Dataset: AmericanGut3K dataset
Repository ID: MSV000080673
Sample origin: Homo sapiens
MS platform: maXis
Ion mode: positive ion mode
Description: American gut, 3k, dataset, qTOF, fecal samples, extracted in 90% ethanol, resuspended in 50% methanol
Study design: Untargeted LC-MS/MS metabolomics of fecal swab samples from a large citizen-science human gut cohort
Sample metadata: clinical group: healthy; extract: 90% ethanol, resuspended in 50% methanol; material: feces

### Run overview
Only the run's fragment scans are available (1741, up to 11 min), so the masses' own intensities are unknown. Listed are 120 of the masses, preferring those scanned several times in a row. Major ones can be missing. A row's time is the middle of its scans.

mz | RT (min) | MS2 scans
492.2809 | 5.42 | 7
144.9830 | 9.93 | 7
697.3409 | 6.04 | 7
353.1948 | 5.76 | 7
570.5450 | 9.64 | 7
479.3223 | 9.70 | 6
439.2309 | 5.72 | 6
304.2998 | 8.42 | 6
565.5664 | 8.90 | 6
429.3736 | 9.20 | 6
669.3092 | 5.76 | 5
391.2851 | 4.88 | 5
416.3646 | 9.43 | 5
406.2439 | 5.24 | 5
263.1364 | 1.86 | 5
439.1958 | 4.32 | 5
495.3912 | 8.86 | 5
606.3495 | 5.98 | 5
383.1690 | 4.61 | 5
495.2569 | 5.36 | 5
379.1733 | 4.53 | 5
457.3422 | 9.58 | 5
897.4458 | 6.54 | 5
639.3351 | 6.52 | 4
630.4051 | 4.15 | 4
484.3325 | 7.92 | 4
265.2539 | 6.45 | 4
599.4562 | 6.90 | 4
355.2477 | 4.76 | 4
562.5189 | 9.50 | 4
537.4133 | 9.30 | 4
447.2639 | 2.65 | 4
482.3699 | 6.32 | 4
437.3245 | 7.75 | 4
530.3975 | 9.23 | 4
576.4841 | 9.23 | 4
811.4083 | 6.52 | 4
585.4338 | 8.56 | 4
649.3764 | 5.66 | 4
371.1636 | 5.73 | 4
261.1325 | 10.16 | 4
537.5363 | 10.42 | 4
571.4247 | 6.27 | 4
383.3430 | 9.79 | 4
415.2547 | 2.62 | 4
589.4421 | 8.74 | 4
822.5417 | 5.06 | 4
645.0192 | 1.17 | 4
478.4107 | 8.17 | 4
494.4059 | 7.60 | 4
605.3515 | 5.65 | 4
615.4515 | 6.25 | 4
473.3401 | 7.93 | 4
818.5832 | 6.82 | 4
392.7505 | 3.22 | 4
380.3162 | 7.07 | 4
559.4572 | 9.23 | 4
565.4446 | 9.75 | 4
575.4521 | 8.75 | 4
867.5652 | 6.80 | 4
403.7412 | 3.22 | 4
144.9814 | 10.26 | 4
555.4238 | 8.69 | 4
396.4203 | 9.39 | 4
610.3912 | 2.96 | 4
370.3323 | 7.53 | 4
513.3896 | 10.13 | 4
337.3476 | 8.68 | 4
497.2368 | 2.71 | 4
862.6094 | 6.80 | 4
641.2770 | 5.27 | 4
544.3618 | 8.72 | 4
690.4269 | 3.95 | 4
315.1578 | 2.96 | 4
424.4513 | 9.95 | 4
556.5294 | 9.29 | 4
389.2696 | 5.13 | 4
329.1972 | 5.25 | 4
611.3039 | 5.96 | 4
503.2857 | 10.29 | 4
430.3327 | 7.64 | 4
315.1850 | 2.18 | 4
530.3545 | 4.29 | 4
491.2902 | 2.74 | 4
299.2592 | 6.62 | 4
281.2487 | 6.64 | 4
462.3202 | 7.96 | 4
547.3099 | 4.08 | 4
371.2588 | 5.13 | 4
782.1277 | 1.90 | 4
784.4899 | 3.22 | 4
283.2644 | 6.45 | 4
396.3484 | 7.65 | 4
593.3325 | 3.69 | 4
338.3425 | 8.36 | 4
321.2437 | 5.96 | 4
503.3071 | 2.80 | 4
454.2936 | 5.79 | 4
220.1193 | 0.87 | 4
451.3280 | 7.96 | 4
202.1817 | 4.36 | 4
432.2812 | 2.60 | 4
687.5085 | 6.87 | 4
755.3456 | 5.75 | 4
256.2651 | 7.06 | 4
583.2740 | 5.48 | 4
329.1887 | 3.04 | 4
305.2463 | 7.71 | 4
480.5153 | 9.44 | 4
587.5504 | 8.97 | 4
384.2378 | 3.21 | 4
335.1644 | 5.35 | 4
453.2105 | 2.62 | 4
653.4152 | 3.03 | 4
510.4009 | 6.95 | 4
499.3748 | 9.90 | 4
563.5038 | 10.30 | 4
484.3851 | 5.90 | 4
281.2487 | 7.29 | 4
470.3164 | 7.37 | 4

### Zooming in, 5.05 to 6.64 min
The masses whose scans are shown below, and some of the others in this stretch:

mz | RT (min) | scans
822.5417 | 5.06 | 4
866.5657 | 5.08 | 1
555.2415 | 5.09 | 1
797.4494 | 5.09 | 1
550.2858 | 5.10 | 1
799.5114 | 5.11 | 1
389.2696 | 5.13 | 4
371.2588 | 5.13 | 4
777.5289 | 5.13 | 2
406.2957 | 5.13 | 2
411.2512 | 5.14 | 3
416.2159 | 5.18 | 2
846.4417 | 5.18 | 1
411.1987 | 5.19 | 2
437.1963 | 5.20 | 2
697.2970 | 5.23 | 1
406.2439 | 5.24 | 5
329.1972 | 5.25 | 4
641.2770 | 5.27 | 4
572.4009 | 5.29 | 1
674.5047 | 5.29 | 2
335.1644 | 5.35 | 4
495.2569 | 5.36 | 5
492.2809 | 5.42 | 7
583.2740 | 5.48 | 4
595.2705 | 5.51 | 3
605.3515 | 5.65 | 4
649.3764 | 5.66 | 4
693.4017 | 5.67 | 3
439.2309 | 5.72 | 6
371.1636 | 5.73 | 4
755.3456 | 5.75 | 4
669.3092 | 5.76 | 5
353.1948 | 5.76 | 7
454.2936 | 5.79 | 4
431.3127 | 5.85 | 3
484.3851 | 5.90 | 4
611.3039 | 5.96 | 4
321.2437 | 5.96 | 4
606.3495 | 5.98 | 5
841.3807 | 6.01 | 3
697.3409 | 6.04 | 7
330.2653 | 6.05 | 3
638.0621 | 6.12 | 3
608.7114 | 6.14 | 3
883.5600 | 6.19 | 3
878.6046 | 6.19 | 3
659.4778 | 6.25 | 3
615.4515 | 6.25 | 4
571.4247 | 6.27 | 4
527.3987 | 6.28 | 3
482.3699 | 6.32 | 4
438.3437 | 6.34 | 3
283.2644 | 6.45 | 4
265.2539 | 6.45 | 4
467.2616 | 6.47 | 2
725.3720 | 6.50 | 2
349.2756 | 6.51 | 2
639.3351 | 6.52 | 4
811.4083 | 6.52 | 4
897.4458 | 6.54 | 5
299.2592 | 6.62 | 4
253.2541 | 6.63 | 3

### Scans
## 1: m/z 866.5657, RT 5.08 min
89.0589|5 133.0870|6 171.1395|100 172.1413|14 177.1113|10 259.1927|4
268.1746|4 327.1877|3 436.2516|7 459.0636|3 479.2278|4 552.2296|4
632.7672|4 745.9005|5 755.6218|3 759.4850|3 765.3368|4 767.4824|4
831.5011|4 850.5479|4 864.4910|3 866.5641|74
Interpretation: By mass alone: 171.1395 C10H19O2+.

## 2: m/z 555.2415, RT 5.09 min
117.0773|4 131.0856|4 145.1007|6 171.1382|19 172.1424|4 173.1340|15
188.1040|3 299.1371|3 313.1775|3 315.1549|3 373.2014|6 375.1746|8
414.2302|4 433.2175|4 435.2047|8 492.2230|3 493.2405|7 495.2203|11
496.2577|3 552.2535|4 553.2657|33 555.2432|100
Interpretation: Best ion formula, uncertain: C25H40NaO12+. This ion alone may not settle the call.

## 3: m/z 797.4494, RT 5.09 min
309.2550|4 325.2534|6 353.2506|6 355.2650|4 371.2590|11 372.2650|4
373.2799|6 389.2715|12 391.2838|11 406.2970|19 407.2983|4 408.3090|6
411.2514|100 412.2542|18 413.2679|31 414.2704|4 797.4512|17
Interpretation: Best ion formula, uncertain: C36H70NaO17+. This ion alone may not settle the call.

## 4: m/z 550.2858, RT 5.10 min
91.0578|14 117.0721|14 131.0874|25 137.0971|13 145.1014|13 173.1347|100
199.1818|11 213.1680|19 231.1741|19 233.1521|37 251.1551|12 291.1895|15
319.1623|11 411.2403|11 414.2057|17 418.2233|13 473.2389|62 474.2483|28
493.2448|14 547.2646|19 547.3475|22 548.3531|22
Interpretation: Best ion formula, uncertain: C25H44NO12+. This scan alone may not settle the call.

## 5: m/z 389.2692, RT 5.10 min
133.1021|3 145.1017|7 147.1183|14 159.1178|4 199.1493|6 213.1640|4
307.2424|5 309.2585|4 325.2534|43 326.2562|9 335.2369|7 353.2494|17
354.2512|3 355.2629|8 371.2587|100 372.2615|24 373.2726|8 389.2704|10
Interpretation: Ion formula C24H37O4+; adduct and structure open.

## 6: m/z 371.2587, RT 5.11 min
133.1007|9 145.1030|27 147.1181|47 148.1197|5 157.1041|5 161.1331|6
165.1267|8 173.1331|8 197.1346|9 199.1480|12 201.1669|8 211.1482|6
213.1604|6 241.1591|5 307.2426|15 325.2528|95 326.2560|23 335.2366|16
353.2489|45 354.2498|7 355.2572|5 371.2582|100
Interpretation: Ion formula C24H35O3+; adduct and structure open. This scan alone may not settle the call.

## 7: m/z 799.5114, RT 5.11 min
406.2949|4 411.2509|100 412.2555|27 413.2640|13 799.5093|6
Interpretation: Ion formula C48H72NaO8+; adduct and structure open. This scan alone may not settle the call.

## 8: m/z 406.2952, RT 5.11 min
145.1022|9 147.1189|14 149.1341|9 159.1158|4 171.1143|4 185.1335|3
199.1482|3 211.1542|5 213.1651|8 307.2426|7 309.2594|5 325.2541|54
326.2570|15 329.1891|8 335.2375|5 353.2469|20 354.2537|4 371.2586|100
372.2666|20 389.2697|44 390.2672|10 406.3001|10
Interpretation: C24H40NO4+; most likely C24H36O4 as [M+NH4]+. No structure assigned.

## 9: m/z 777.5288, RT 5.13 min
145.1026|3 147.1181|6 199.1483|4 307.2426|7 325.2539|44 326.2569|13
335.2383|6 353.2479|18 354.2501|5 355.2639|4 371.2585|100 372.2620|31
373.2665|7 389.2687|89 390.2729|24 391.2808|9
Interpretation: Appears at about the same time as scan 8, and together they fit one molecule, C24H36O4, as [M+NH4]+ there and [2M+H]+ here. The ion is then C48H73O8+.

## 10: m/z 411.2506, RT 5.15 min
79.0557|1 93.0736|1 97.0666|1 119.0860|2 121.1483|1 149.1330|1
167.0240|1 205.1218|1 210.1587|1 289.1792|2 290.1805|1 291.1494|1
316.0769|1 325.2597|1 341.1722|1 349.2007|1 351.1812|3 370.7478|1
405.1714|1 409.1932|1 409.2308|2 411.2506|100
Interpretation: Comes out with scan 8, and the two masses fit one molecule, C24H36O4, as [M+NH4]+ there and [M+Na]+ here. Without that clue: By mass alone: 149.1330 C11H17+, 119.0860 C9H11+.

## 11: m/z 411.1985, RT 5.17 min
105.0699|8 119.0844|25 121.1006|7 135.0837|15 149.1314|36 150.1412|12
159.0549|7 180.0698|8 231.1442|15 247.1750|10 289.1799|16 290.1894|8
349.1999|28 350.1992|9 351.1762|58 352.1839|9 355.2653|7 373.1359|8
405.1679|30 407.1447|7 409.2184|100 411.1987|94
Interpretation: Ion formula C19H32NaO8+; adduct and structure open. This scan alone may not settle the call.

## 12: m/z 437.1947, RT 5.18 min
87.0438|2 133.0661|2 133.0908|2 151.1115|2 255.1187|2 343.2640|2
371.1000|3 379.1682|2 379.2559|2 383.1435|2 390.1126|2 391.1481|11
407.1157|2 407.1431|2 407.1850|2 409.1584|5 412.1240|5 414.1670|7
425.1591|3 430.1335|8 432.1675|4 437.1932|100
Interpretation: Mass differences fit CH2O to 407.1850.

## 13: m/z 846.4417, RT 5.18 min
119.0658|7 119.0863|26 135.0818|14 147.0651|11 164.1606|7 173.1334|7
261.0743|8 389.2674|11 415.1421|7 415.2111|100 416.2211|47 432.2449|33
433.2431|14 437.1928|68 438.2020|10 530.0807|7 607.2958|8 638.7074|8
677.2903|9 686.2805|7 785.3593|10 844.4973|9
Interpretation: Best ion formula, uncertain: C48H64NO12+. This ion alone may not settle the call.
Fragment ions:
  119.0863: C9H11+
  135.0818: C9H11O+
  147.0651: C6H11O4+
  173.1334: C13H17+
  415.1421: C22H23O8+
  416.2211: C24H32O6+•
  433.2431: C31H31NO+•
  437.1928: C33H25O+
  438.2020: C33H26O+•
  607.2958: C35H43O9+

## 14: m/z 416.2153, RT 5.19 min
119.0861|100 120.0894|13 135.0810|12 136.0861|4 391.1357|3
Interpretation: By mass alone: 135.0810 C9H11O+, 119.0861 C9H11+.

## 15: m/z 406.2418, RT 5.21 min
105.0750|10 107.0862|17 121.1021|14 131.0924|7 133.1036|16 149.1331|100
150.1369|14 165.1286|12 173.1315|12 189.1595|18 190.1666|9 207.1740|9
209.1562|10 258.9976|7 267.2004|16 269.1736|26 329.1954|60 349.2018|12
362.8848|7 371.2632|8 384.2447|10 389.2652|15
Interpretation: Best ion formula, uncertain: C23H36NO3S+. This scan alone may not settle the call.
Fragment ions:
  107.0862: C8H11+
  121.1021: C9H13+
  149.1331: C11H17+
  165.1286: C11H17O+
  267.2004: C19H25N+•
  329.1954: C21H29OS+ loss of C2H7NO2

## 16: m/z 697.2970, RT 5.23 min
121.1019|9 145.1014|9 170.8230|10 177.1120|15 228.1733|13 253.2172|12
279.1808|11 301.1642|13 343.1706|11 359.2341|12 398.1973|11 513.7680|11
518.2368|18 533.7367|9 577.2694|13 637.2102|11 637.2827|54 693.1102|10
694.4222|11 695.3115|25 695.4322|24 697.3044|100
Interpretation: By mass alone: 121.1019 C9H13+.

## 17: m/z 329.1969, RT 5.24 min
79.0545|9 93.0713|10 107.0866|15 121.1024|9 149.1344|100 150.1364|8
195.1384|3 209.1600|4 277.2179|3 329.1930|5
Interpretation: C17H29O6+; most likely C17H28O6 as [M+H]+. No structure assigned. This scan alone may not settle the call.
Fragment ions:
  79.0545: C6H7+
  93.0713: C7H9+
  107.0866: C8H11+
  121.1024: C9H13+
  149.1344: C11H17+ loss of C6H12O6

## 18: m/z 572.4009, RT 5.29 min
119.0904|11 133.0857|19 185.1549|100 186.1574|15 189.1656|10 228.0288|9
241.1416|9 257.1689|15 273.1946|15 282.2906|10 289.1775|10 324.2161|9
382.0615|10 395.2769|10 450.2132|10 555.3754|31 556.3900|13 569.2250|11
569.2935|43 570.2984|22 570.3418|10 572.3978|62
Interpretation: Mass differences fit NH3 to 555.3754.

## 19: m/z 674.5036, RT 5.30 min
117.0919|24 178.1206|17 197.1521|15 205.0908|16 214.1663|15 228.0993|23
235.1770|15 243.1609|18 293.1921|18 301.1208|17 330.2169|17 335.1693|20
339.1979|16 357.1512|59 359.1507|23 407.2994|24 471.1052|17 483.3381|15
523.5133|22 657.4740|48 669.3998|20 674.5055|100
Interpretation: Ion formula C33H72NO12+; adduct and structure open. This scan alone may not settle the call.

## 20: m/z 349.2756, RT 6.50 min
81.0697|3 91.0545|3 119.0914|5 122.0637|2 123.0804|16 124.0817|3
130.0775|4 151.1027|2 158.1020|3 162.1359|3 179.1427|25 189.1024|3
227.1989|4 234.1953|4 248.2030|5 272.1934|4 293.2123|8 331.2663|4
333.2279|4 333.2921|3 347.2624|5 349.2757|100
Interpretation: Ion formula C22H37O3+; adduct and structure open. This scan alone may not settle the call.

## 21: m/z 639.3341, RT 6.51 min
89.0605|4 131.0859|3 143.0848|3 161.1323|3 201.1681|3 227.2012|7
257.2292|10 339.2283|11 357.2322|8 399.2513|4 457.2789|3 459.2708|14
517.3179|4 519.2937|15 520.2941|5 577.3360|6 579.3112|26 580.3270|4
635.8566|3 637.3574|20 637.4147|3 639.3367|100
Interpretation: Best ion formula, uncertain: C31H52NaO12+. This scan alone may not settle the call.

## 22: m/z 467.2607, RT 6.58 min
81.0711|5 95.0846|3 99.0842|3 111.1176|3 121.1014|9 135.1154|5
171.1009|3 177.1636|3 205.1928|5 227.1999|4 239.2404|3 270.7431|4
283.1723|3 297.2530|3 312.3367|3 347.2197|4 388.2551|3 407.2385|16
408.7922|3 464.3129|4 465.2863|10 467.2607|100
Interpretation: By mass alone: 121.1014 C9H13+, 111.1176 C8H15+.

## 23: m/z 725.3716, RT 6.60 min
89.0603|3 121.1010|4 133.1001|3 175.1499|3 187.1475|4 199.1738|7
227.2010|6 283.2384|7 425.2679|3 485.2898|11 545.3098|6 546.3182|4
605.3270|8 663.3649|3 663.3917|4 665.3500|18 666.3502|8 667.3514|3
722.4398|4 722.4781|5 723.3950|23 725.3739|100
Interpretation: Best ion formula, uncertain: C35H58NaO14+. This scan alone may not settle the call.

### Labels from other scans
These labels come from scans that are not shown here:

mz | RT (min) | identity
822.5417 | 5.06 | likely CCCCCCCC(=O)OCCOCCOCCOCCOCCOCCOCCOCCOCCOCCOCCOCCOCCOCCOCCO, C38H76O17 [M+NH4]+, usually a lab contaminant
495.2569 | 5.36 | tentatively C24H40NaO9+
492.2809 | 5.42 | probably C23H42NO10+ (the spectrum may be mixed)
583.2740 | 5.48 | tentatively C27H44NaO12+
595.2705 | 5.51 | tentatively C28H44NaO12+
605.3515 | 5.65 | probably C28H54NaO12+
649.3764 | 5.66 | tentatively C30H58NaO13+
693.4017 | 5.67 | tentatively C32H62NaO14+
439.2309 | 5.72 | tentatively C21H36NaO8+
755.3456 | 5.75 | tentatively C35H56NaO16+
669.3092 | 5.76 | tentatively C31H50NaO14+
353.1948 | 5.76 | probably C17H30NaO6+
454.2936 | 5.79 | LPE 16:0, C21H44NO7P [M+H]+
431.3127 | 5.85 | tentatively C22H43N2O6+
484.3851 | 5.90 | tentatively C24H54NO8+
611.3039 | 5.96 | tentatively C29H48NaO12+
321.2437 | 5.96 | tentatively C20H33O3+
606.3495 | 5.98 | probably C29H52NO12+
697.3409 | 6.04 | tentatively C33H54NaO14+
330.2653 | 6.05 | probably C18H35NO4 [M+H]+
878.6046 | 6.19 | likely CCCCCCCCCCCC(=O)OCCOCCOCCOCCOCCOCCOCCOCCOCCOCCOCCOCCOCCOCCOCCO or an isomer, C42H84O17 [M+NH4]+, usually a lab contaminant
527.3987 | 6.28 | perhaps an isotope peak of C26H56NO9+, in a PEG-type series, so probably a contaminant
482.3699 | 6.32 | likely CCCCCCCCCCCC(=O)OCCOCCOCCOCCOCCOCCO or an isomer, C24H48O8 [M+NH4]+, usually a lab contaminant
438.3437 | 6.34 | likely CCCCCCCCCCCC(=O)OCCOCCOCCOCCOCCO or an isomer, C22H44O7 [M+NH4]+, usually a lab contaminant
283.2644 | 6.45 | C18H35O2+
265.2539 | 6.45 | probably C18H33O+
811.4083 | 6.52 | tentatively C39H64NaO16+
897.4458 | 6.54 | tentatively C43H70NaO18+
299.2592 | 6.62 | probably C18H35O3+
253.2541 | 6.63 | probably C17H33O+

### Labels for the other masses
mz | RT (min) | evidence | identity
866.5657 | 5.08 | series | likely an ethoxylated polymer, in a series with steps of C2H4O
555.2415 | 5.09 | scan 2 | tentatively C25H40NaO12+
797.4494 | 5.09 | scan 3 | tentatively C36H70NaO17+
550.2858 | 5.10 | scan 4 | tentatively C25H44NO12+
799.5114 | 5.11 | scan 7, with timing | probably [2M+Na]+ of the molecule that gives 406.2957 (C24H36O4)
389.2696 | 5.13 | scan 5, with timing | probably [M+H]+ of the molecule that gives 406.2957 (C24H36O4)
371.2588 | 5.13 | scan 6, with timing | probably [M+H-H2O]+ of the molecule that gives 406.2957 (C24H36O4)
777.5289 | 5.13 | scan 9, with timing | probably [2M+H]+ of the molecule that gives 406.2957 (C24H36O4)
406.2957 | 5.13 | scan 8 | probably C24H36O4 [M+NH4]+
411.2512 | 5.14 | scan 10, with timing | probably [M+Na]+ of the molecule that gives 406.2957 (C24H36O4)
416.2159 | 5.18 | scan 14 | unassigned
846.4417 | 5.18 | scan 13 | tentatively C48H64NO12+
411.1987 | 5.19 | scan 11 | probably C19H32NaO8+
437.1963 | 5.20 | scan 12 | unassigned
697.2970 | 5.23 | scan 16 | unassigned
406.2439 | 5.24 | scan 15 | tentatively C23H36NO3S+
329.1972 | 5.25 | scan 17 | probably C17H28O6 [M+H]+
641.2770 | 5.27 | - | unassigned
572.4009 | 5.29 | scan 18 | unassigned
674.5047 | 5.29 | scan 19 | probably C33H72NO12+
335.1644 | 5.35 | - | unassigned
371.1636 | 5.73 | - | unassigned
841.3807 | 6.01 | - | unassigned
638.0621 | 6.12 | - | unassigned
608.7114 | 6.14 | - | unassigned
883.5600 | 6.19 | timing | probably [M+Na]+ of the molecule that gives 878.6046 (C42H84O17), usually a lab contaminant
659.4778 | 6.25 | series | likely an ethoxylated polymer, in a series with steps of C2H4O
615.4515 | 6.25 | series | likely an ethoxylated polymer, in a series with steps of C2H4O
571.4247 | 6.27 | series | likely an ethoxylated polymer, in a series with steps of C2H4O
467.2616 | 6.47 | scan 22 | unassigned
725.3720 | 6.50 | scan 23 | tentatively C35H58NaO14+
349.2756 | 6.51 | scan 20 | probably C22H37O3+
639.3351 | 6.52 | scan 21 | tentatively C31H52NaO12+

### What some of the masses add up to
- At 5.13 min, 6 masses probably come from one molecule, C24H36O4: 406.2957 [M+NH4]+, 389.2696 [M+H]+, 411.2512 [M+Na]+, 371.2588 [M+H-H2O]+, 777.5289 [2M+H]+ and 799.5114 [2M+Na]+.
- At 6.19 min, 2 masses probably come from one molecule, likely CCCCCCCCCCCC(=O)OCCOCCOCCOCCOCCOCCOCCOCCOCCOCCOCCOCCOCCOCCOCCO or an isomer (C42H84O17), usually a lab contaminant: 878.6046 [M+NH4]+ and 883.5600 [M+Na]+.